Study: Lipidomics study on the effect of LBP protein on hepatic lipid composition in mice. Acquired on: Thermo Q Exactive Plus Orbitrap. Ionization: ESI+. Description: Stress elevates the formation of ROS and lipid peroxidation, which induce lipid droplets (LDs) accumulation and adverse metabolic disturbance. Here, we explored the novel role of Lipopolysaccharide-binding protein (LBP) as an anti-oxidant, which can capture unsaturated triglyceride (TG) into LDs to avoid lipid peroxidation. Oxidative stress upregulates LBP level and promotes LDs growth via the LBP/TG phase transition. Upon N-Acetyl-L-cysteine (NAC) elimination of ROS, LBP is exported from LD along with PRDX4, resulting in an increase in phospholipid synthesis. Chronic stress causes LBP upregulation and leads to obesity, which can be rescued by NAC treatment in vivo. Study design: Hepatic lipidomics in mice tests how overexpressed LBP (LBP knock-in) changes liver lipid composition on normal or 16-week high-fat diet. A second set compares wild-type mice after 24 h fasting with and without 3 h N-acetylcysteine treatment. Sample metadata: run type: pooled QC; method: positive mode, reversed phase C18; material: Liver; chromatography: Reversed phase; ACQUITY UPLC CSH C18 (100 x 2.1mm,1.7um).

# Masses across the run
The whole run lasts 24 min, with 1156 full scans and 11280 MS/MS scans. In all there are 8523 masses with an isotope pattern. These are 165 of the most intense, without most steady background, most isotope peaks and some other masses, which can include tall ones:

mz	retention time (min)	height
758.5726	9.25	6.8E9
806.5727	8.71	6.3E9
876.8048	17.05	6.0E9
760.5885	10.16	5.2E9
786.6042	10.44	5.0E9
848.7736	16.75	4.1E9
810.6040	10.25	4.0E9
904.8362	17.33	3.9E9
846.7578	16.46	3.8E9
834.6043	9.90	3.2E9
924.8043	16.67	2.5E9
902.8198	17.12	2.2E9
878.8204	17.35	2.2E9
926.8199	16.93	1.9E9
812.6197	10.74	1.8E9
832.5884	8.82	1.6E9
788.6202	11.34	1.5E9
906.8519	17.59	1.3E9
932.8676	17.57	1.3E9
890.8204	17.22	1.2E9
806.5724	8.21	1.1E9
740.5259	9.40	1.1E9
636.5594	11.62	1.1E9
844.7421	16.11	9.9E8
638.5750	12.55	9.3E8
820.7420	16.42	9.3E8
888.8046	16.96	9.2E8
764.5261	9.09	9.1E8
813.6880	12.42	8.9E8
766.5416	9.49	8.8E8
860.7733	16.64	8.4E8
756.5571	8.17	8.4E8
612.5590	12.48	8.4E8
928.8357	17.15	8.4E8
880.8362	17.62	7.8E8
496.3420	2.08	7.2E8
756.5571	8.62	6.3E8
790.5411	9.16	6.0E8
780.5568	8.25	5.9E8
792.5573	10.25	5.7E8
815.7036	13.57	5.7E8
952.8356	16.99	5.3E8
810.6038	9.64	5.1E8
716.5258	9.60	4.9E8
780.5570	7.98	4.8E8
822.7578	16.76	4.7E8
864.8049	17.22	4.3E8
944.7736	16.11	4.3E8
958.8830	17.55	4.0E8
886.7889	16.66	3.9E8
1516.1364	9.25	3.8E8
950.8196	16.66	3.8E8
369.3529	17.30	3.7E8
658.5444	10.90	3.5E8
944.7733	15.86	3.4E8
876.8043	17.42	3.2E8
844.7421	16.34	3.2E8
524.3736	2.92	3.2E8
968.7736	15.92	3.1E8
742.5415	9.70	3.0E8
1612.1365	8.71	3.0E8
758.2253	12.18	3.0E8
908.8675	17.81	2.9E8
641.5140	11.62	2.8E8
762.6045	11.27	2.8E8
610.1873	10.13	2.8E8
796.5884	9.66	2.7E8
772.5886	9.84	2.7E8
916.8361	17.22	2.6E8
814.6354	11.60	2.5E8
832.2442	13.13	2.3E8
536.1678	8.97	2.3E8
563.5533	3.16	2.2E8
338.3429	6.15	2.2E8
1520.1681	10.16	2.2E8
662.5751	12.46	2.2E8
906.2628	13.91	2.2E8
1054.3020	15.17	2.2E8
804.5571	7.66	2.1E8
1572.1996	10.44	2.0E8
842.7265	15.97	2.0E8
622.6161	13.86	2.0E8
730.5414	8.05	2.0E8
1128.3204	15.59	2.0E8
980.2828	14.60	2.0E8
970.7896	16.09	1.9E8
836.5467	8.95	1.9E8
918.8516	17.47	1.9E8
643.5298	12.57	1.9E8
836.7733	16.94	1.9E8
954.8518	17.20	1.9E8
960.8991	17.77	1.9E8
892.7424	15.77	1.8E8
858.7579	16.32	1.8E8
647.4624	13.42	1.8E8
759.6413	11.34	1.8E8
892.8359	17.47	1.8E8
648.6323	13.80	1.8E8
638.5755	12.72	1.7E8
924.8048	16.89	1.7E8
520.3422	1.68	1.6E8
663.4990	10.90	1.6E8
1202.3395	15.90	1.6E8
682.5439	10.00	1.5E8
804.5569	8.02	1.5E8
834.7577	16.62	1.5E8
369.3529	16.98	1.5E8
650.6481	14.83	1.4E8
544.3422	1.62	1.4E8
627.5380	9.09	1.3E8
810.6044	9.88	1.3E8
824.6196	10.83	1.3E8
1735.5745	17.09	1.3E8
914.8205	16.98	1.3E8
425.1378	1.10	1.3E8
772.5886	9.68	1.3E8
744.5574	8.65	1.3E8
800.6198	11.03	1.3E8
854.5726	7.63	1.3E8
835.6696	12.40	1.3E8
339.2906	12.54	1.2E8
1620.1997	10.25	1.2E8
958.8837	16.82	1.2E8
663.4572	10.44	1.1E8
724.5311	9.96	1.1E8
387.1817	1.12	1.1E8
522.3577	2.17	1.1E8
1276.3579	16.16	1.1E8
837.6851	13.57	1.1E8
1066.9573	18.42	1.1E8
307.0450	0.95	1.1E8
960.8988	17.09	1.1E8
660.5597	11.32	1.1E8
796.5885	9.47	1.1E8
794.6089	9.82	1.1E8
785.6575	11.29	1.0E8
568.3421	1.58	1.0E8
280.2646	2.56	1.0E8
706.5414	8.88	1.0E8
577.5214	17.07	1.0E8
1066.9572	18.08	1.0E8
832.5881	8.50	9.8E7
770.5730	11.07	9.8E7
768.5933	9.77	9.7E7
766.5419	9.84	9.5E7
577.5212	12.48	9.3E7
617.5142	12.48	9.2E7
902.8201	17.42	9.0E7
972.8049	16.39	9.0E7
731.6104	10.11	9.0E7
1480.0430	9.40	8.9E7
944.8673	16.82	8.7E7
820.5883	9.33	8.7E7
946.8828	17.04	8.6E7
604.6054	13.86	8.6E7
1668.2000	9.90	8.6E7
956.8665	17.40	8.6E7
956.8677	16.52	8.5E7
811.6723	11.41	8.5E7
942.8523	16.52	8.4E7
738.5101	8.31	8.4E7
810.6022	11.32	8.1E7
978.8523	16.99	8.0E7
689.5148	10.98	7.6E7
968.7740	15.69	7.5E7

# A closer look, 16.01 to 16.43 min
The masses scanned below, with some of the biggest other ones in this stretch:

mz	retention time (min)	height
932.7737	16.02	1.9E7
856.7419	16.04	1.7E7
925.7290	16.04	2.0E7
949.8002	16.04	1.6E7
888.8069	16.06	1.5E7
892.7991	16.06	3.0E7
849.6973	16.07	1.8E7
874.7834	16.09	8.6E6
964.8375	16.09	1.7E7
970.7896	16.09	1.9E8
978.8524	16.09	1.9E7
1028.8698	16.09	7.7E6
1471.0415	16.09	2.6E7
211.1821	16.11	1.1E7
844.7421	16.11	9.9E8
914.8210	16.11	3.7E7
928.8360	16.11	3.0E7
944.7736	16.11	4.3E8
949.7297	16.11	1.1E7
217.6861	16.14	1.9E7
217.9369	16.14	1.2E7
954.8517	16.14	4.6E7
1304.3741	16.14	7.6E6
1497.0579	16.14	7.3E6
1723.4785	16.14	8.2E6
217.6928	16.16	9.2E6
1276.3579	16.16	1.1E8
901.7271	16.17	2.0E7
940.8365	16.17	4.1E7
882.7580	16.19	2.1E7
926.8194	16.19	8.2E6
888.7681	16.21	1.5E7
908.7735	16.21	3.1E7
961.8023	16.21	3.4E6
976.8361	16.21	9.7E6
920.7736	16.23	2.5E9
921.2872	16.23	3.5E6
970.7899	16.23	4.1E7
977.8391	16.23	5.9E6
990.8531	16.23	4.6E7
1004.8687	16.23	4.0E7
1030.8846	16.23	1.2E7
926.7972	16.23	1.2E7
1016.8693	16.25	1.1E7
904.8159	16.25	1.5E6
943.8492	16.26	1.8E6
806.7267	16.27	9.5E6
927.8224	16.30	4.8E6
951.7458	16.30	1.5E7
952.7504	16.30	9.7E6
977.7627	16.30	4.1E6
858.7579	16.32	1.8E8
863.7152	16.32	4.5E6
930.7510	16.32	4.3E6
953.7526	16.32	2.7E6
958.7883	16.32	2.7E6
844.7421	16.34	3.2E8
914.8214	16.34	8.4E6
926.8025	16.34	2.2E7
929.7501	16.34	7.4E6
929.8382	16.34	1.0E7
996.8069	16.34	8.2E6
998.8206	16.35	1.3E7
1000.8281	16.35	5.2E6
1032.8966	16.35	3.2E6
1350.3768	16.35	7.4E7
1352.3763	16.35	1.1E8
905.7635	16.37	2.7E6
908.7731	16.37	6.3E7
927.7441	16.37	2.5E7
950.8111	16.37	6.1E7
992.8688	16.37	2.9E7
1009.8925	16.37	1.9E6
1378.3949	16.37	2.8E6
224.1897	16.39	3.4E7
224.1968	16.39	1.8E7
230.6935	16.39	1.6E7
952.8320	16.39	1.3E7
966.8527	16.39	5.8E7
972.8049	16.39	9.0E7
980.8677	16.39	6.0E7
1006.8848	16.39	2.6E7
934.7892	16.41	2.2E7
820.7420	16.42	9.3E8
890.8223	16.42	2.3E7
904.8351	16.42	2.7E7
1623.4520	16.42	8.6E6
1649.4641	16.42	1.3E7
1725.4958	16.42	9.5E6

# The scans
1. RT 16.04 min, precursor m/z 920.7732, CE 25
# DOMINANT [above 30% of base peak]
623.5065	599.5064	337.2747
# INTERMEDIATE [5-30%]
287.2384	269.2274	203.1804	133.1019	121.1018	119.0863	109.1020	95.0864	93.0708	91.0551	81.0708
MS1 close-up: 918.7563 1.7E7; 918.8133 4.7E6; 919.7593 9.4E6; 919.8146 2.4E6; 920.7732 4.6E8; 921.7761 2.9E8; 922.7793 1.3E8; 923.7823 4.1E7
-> Level 3: TG 56:8 | C59H98O6 | [M+NH4]+.
Annotated peaks:
  m/z 81.0708 C6H9+
  m/z 91.0551 C7H7+
  m/z 93.0708 C7H9+
  m/z 95.0864 C7H11+
  m/z 109.1020 C8H13+
  m/z 119.0863 C9H11+
  m/z 133.1019 C10H13+
  m/z 203.1804 C15H23+
  m/z 287.2384 C20H31O+
  m/z 599.5064 C39H67O4+
  m/z 623.5065 C41H67O4+

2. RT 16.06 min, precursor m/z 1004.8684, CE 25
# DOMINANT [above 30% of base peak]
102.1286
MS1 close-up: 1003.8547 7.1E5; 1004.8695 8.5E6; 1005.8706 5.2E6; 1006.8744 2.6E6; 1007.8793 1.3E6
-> Best ion formula, uncertain: C65H114NO6+. Confidence 0.80.

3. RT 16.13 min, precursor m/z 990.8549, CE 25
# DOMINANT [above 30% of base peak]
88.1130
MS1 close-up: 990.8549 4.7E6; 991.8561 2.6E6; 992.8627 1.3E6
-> Best ion formula, uncertain: C64H112NO6+. Confidence 0.82. Class: Glycerolipids. A better scan would help confirm this.

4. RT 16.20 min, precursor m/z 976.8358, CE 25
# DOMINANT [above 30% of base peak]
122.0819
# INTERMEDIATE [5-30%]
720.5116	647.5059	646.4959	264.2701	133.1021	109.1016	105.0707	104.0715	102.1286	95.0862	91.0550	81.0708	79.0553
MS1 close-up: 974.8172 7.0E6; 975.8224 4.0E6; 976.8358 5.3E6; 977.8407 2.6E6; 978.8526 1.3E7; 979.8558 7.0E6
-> Best ion formula, uncertain: C63H110NO6+. Confidence 0.76.
Annotated peaks:
  m/z 79.0553 C6H7+
  m/z 81.0708 C6H9+
  m/z 91.0550 C7H7+
  m/z 95.0862 C7H11+
  m/z 105.0707 C8H9+
  m/z 109.1016 C8H13+
  m/z 133.1021 C10H13+
  m/z 264.2701 C18H34N+

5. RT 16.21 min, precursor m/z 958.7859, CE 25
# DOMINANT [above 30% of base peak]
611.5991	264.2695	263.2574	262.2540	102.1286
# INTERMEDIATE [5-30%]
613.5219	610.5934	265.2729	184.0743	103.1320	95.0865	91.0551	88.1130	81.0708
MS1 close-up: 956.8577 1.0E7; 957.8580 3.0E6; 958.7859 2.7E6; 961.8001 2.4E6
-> Best ion formula, uncertain: C62H104NO6+. A better scan would help confirm this.

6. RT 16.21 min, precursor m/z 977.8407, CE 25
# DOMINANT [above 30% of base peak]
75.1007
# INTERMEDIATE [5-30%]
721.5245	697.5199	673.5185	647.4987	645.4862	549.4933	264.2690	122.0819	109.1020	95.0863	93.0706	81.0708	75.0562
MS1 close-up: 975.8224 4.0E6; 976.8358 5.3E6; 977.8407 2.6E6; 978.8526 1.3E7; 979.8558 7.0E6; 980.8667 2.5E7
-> Best ion formula, uncertain: C63H110NO6+. The selected precursor is its M+1 isotope peak.

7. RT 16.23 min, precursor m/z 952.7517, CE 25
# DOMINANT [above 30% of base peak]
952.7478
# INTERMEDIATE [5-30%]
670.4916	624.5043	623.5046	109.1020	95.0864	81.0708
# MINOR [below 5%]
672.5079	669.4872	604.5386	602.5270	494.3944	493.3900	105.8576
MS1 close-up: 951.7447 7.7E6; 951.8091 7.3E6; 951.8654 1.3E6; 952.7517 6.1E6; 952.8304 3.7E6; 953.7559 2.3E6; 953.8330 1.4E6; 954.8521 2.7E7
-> Best ion formula, uncertain: C61H100NaO6+.

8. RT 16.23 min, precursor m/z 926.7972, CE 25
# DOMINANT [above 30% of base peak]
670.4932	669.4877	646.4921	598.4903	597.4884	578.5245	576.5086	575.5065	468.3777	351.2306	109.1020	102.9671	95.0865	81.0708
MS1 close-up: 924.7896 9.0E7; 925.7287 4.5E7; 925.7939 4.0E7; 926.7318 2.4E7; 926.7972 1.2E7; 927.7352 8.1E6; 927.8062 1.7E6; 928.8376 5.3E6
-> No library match. No formula scored well. Small ions: 109.1020 C8H13+, 95.0865 C7H11+, 81.0708 C6H9+. The spectrum may be mixed.

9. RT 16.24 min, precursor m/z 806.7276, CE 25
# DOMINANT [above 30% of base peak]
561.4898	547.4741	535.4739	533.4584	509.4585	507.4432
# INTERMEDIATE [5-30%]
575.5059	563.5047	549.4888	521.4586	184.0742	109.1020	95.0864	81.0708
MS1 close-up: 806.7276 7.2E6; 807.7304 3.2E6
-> triacylglycerol; TG 47:2; C50H92O6; [M+NH4]+. Sum composition; the individual chains are not resolved.
Annotated peaks:
  m/z 81.0708 C6H9+
  m/z 95.0864 C7H11+
  m/z 109.1020 C8H13+
  m/z 507.4432 C32H59O4+
  m/z 509.4585 C32H61O4+
  m/z 521.4586 C33H61O4+
  m/z 575.5059 C37H67O4+

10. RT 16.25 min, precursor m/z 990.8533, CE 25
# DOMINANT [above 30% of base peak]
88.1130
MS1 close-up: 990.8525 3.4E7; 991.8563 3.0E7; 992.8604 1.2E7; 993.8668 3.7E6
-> Best ion formula, uncertain: C64H112NO6+. A better scan would help confirm this. Confidence 0.82.

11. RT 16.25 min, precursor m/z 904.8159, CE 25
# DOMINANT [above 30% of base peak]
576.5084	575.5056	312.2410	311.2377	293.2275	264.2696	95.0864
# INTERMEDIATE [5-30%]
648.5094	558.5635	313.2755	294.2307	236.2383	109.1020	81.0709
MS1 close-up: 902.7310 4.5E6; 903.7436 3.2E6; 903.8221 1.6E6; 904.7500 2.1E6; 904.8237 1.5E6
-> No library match. No formula scored well. Small ions: 109.1020 C8H13+, 95.0864 C7H11+, 81.0709 C6H9+. The spectrum may be mixed.

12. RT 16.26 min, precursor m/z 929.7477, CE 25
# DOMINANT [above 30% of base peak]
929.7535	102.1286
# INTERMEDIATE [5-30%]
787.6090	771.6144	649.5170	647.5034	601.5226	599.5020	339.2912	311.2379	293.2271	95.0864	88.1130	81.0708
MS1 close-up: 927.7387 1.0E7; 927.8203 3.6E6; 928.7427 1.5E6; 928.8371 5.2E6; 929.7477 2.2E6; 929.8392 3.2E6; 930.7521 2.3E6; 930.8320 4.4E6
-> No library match. No formula scored well. Small ions: 102.1286 C6H16N+, 95.0864 C7H11+, 88.1130 C5H14N+, 81.0708 C6H9+. The spectrum may be mixed.

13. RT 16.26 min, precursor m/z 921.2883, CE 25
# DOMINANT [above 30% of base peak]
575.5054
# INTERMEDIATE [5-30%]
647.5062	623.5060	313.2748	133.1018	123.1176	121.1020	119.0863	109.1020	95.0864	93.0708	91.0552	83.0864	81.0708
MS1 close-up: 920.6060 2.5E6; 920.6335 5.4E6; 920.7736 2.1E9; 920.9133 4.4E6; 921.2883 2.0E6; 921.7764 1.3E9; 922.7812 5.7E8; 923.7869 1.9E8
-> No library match. No formula scored well. Small ions: 133.1018 C10H13+, 123.1176 C9H15+, 119.0863 C9H11+, 109.1020 C8H13+, 95.0864 C7H11+, 93.0708 C7H9+, 91.0552 C7H7+, 83.0864 C6H11+, 81.0708 C6H9+. The spectrum may be mixed.

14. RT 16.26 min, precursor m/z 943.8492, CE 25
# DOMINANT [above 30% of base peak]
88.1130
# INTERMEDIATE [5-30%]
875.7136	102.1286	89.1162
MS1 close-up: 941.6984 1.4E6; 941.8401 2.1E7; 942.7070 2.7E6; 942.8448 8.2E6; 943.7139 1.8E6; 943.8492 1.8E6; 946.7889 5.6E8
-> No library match. No formula scored well. Small ions: 102.1286 C6H16N+, 88.1130 C5H14N+.

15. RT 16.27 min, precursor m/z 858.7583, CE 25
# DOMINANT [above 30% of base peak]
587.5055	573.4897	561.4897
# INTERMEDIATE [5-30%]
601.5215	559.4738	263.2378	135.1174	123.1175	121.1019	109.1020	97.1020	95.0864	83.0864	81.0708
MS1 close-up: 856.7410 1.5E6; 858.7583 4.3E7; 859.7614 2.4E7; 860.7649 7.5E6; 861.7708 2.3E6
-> triacylglycerol; TG 51:4; C54H96O6; [M+NH4]+. Sum composition; the individual chains are not resolved.
Annotated peaks:
  m/z 81.0708 C6H9+
  m/z 83.0864 C6H11+
  m/z 95.0864 C7H11+
  m/z 97.1020 C7H13+
  m/z 109.1020 C8H13+
  m/z 123.1175 C9H15+
  m/z 135.1174 C10H15+
  m/z 601.5215 C39H69O4+

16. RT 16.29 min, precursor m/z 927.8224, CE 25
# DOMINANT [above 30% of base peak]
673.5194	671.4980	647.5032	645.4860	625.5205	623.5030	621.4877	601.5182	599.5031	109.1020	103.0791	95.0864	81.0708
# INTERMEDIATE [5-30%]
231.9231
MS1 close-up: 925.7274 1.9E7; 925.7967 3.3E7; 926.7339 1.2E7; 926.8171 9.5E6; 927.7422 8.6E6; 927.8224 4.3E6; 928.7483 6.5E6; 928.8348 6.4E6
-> Composition C59H108NO6+; not identified further. The selected precursor is its M+1 isotope peak. The spectrum may be mixed.

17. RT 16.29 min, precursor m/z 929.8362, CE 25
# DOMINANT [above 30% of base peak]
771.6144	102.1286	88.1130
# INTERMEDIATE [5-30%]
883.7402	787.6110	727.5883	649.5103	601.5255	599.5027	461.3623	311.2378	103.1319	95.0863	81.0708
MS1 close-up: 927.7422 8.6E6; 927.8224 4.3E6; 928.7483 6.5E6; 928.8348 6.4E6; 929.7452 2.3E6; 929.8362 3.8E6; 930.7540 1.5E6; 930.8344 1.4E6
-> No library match. No formula scored well. Small ions: 102.1286 C6H16N+, 95.0863 C7H11+, 88.1130 C5H14N+, 81.0708 C6H9+.

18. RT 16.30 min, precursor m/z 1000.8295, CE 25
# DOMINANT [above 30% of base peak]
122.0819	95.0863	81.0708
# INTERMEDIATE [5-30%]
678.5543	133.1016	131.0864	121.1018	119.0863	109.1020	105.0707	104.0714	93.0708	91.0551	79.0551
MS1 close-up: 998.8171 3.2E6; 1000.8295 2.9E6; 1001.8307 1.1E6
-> Best ion formula, uncertain: C63H111NNaO6+. Another ion of the same compound would help confirm this. Confidence 0.53.
Annotated peaks:
  m/z 79.0551 C6H7+
  m/z 81.0708 C6H9+
  m/z 91.0551 C7H7+
  m/z 93.0708 C7H9+
  m/z 95.0863 C7H11+
  m/z 104.0714 C4H10NO2+
  m/z 105.0707 C8H9+
  m/z 109.1020 C8H13+
  m/z 119.0863 C9H11+
  m/z 122.0819 C4H12NO3+
  m/z 131.0864 C10H11+
  m/z 133.1016 C10H13+

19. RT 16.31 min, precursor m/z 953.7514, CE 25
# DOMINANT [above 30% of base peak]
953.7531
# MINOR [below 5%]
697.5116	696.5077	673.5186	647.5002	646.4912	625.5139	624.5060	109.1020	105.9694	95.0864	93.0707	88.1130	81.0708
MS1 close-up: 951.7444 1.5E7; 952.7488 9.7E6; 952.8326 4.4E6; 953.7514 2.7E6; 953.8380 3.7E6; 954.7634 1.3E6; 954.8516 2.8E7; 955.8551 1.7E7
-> Best ion formula, uncertain: C61H100NaO6+. The selected precursor is its M+2 isotope peak. The spectrum may be mixed.

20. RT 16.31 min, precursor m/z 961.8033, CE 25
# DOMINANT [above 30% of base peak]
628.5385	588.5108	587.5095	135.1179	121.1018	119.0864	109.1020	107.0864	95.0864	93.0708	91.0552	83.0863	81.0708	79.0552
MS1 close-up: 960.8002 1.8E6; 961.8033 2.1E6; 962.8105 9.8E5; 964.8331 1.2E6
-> Composition C61H105N2O6+; not identified further. Another ion of the same compound would help confirm this. Confidence 0.93.
Annotated peaks:
  m/z 79.0552 C6H7+
  m/z 81.0708 C6H9+
  m/z 83.0863 C6H11+
  m/z 91.0552 C7H7+
  m/z 93.0708 C7H9+
  m/z 95.0864 C7H11+
  m/z 107.0864 C8H11+
  m/z 109.1020 C8H13+
  m/z 119.0864 C9H11+
  m/z 135.1179 C10H15+
  m/z 587.5095 C38H67O4+
  m/z 628.5385 C43H68N2O+•

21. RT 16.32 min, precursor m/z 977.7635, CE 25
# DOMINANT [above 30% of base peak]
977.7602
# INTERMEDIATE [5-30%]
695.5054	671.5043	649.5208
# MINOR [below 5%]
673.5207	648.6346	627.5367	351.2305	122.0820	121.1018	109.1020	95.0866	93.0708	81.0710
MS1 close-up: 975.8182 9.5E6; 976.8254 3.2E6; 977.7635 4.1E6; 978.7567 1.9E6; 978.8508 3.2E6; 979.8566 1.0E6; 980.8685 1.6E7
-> Best ion formula, uncertain: C63H102NaO6+.
Annotated peaks:
  m/z 81.0710 C6H9+
  m/z 93.0708 C7H9+
  m/z 95.0866 C7H11+
  m/z 109.1020 C8H13+
  m/z 627.5367 C39H72NaO4+
  m/z 649.5208 C41H70NaO4+
  m/z 671.5043 C43H68NaO4+
  m/z 673.5207 C43H70NaO4+
  m/z 695.5054 C45H68NaO4+
  m/z 977.7602 C63H102NaO6+ precursor

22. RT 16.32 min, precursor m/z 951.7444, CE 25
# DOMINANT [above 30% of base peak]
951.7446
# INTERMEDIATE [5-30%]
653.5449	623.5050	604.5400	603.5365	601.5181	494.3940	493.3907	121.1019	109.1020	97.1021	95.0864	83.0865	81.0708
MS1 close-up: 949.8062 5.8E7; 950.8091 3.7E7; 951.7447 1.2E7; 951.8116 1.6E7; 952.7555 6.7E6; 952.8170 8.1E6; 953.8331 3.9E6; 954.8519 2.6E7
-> Ion C61H100NaO6+, likely [M+Na]+ of C61H100O6; structure open. A better scan would help confirm this. Confidence 0.85. The spectrum may be mixed.
Annotated peaks:
  m/z 81.0708 C6H9+
  m/z 83.0865 C6H11+
  m/z 95.0864 C7H11+
  m/z 97.1021 C7H13+
  m/z 109.1020 C8H13+
  m/z 493.3907 C28H54NaO5+
  m/z 603.5365 C37H72NaO4+
  m/z 623.5050 C39H68NaO4+
  m/z 951.7446 C61H100NaO6+ precursor

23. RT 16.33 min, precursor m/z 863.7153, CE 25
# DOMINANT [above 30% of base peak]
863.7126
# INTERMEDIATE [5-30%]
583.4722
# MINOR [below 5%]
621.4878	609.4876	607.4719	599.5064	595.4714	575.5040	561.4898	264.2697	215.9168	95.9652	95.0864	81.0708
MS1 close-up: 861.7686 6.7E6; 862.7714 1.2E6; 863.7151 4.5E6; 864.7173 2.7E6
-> Elutes with scan 15, and together they fit one molecule, C54H96O6, as [M+NH4]+ there and [M+Na]+ here. So this ion is probably C54H96NaO6+.
Annotated peaks:
  m/z 81.0708 C6H9+
  m/z 95.0864 C7H11+
  m/z 561.4898 C34H66NaO4+
  m/z 575.5040 C35H68NaO4+
  m/z 583.4722 C36H64NaO4+
  m/z 863.7126 C54H96NaO6+ precursor

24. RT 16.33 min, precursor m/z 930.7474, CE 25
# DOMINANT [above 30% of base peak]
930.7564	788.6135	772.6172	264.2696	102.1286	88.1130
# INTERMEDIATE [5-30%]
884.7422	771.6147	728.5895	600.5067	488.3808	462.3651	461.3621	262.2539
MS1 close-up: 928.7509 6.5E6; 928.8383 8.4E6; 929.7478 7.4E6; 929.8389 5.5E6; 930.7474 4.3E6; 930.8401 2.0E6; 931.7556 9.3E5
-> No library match. No formula scored well. Small ions: 102.1286 C6H16N+, 88.1130 C5H14N+.

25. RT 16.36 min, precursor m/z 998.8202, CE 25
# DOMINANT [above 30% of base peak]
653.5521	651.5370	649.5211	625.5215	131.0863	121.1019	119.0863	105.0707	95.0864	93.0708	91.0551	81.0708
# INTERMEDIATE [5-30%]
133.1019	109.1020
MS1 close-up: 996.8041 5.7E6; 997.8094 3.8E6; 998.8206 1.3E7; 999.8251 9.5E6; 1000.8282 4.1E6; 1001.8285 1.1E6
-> Level 3: TG 62:11 | C65H104O6 | [M+NH4]+. Sum composition; the individual chains are not resolved.
Annotated peaks:
  m/z 81.0708 C6H9+
  m/z 91.0551 C7H7+
  m/z 93.0708 C7H9+
  m/z 95.0864 C7H11+
  m/z 105.0707 C8H9+
  m/z 109.1020 C8H13+
  m/z 119.0863 C9H11+
  m/z 131.0863 C10H11+
  m/z 133.1019 C10H13+

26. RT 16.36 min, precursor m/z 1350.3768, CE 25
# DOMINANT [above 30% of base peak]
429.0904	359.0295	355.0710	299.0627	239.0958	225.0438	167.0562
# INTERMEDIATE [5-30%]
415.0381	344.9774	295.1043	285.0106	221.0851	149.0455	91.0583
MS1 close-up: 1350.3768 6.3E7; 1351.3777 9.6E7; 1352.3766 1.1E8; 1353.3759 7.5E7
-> Reads as siloxane background ion. Confidence 0.95.

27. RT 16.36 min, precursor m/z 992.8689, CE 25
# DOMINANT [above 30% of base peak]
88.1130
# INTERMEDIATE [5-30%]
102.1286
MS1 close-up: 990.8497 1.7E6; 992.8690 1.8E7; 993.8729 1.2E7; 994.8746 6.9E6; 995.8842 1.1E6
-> Best ion formula, uncertain: C64H114NO6+. Confidence 0.61.

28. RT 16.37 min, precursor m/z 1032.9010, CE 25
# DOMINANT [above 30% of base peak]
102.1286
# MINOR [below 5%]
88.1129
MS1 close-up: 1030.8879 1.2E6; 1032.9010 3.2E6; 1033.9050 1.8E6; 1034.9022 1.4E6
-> Best ion formula, uncertain: C67H118NO6+. Confidence 0.81.

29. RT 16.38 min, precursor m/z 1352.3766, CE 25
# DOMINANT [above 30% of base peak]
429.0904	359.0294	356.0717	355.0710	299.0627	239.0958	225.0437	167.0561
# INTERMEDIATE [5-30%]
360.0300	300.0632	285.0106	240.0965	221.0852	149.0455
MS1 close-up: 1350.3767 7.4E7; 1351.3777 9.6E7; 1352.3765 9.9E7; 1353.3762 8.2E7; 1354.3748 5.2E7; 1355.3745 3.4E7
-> Reads as siloxane background ion. Confidence 0.95.

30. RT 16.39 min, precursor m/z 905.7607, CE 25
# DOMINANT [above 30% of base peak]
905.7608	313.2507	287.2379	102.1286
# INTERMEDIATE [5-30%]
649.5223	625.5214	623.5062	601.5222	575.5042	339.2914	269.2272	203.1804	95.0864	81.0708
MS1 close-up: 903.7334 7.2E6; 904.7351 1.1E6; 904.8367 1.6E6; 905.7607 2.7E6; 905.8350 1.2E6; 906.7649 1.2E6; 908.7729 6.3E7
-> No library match. No formula scored well. Small ions: 102.1286 C6H16N+, 95.0864 C7H11+, 81.0708 C6H9+.

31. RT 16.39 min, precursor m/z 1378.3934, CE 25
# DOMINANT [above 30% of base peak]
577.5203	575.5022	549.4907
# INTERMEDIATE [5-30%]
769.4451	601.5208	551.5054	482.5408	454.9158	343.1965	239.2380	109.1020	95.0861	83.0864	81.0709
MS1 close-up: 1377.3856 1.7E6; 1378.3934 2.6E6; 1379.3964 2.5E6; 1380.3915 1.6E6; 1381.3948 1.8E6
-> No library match. No formula scored well. Small ions: 109.1020 C8H13+, 95.0861 C7H11+, 83.0864 C6H11+, 81.0709 C6H9+.

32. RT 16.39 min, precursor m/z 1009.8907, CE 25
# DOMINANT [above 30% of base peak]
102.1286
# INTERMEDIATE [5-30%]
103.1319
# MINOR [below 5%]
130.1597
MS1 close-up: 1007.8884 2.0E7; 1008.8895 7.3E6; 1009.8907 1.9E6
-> Best ion formula, uncertain: C64H117N2O6+. Another ion of the same compound would help confirm this. Confidence 0.59.
Annotated peaks:
  m/z 102.1286 C6H16N+

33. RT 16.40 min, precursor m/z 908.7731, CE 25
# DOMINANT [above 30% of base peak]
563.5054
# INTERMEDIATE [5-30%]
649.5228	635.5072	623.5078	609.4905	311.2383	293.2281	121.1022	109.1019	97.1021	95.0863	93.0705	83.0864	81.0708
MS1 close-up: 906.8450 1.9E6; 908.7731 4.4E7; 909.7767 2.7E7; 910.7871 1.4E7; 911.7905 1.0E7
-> Level 3: TG 55:7 | C58H98O6 | [M+NH4]+. Only the total of carbons and double bonds is known.
Annotated peaks:
  m/z 81.0708 C6H9+
  m/z 83.0864 C6H11+
  m/z 93.0705 C7H9+
  m/z 95.0863 C7H11+
  m/z 97.1021 C7H13+
  m/z 109.1019 C8H13+
  m/z 293.2281 C22H29+
  m/z 311.2383 C22H31O+
  m/z 609.4905 C40H65O4+
  m/z 623.5078 C41H67O4+
  m/z 635.5072 C42H67O4+
  m/z 649.5228 C43H69O4+

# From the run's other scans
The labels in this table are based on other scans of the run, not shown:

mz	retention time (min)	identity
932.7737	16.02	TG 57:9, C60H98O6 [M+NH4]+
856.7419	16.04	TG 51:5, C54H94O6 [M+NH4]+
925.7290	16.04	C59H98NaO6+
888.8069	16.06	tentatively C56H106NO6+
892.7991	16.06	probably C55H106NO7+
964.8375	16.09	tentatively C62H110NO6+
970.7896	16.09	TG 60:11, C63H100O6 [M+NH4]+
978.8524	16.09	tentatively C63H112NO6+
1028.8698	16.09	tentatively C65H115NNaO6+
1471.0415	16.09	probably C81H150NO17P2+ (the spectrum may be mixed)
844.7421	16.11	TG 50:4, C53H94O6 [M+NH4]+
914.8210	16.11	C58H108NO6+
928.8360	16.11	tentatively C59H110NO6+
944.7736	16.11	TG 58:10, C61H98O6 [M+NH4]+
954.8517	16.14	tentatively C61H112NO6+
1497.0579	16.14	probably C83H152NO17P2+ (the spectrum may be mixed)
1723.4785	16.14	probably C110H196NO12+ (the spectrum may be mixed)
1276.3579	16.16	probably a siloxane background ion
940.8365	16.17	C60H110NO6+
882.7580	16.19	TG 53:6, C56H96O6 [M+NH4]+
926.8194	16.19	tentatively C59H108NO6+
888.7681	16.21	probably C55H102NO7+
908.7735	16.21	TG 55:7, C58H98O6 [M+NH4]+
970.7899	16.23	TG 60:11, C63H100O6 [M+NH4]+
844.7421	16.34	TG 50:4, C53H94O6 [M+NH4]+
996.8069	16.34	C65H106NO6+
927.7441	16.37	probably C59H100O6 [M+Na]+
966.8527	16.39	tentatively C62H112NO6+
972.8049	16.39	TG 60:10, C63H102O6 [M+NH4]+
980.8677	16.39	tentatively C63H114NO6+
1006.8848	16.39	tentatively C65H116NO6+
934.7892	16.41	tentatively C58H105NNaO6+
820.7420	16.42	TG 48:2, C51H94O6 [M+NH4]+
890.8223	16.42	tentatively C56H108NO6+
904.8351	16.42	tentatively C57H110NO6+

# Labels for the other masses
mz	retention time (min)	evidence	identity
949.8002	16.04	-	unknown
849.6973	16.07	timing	probably [M+Na]+ of the molecule that gives 844.7421 (TG 50:4)
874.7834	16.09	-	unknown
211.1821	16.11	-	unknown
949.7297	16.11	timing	probably [M+Na]+ of the molecule that gives 944.7736 (TG 58:10)
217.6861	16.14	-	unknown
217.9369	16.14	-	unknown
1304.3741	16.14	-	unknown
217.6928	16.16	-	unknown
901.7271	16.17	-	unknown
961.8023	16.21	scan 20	probably C61H105N2O6+
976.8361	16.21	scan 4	tentatively C63H110NO6+
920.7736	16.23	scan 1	TG 56:8, C59H98O6 [M+NH4]+
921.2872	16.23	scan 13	unknown
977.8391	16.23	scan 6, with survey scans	probably an isotope peak of 976.8361
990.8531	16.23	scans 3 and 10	tentatively C64H112NO6+
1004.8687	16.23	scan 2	tentatively C65H114NO6+
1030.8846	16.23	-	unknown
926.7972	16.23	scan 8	unknown
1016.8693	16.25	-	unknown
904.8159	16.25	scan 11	unknown
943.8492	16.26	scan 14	unknown
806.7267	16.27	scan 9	TG 47:2, C50H92O6 [M+NH4]+
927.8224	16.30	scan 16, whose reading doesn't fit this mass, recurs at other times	unknown (perhaps background, or a peak's tail)
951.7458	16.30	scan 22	probably C61H100O6 [M+Na]+ (the spectrum may be mixed)
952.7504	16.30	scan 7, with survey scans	probably an isotope peak of 951.7458
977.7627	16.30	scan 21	tentatively C63H102NaO6+
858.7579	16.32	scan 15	TG 51:4, C54H96O6 [M+NH4]+
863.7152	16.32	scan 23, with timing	probably [M+Na]+ of the molecule that gives 858.7579 (TG 51:4)
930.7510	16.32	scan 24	unknown
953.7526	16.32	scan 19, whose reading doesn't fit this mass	unknown
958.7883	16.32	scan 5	tentatively C62H104NO6+
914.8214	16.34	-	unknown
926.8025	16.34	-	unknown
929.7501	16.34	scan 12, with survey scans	probably an isotope peak of 927.7441
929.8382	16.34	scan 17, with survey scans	probably an isotope peak of 928.8356
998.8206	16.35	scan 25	TG 62:11, C65H104O6 [M+NH4]+
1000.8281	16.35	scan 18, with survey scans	probably an isotope peak of 998.8206, and not the ion that its scan alone suggests
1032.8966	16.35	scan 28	tentatively C67H118NO6+
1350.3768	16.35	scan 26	probably a siloxane background ion
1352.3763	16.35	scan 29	probably a siloxane background ion
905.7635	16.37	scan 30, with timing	probably [M+H]+ of the molecule that gives 927.7441 (C59H100O6)
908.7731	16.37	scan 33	TG 55:7, C58H98O6 [M+NH4]+
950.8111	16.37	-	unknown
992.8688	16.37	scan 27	tentatively C64H114NO6+
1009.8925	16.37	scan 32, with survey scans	probably an isotope peak of 1006.8848, and not the ion that its scan alone suggests
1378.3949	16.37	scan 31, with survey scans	probably an isotope peak of 1377.3866
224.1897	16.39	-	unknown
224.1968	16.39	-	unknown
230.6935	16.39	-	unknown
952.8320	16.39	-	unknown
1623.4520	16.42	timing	probably [2M+NH4]+ of the molecule that gives 820.7420 (TG 48:2)
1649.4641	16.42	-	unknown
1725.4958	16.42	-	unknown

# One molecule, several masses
- At 16.11 min, 2 masses probably come from one molecule, TG 50:4 (C53H94O6): 844.7421 [M+NH4]+ and 849.6973 [M+Na]+.
- At 16.11 min, 2 masses probably come from one molecule, TG 58:10 (C61H98O6): 944.7736 [M+NH4]+ and 949.7297 [M+Na]+.
- At 16.32 min, 2 masses probably come from one molecule, TG 51:4 (C54H96O6): 858.7579 [M+NH4]+ and 863.7152 [M+Na]+.
- At 16.37 min, 2 masses probably come from one molecule, C59H100O6: 927.7441 [M+Na]+ and 905.7635 [M+H]+.
- At 16.42 min, 2 masses probably come from one molecule, TG 48:2 (C51H94O6): 820.7420 [M+NH4]+ and 1623.4520 [2M+NH4]+.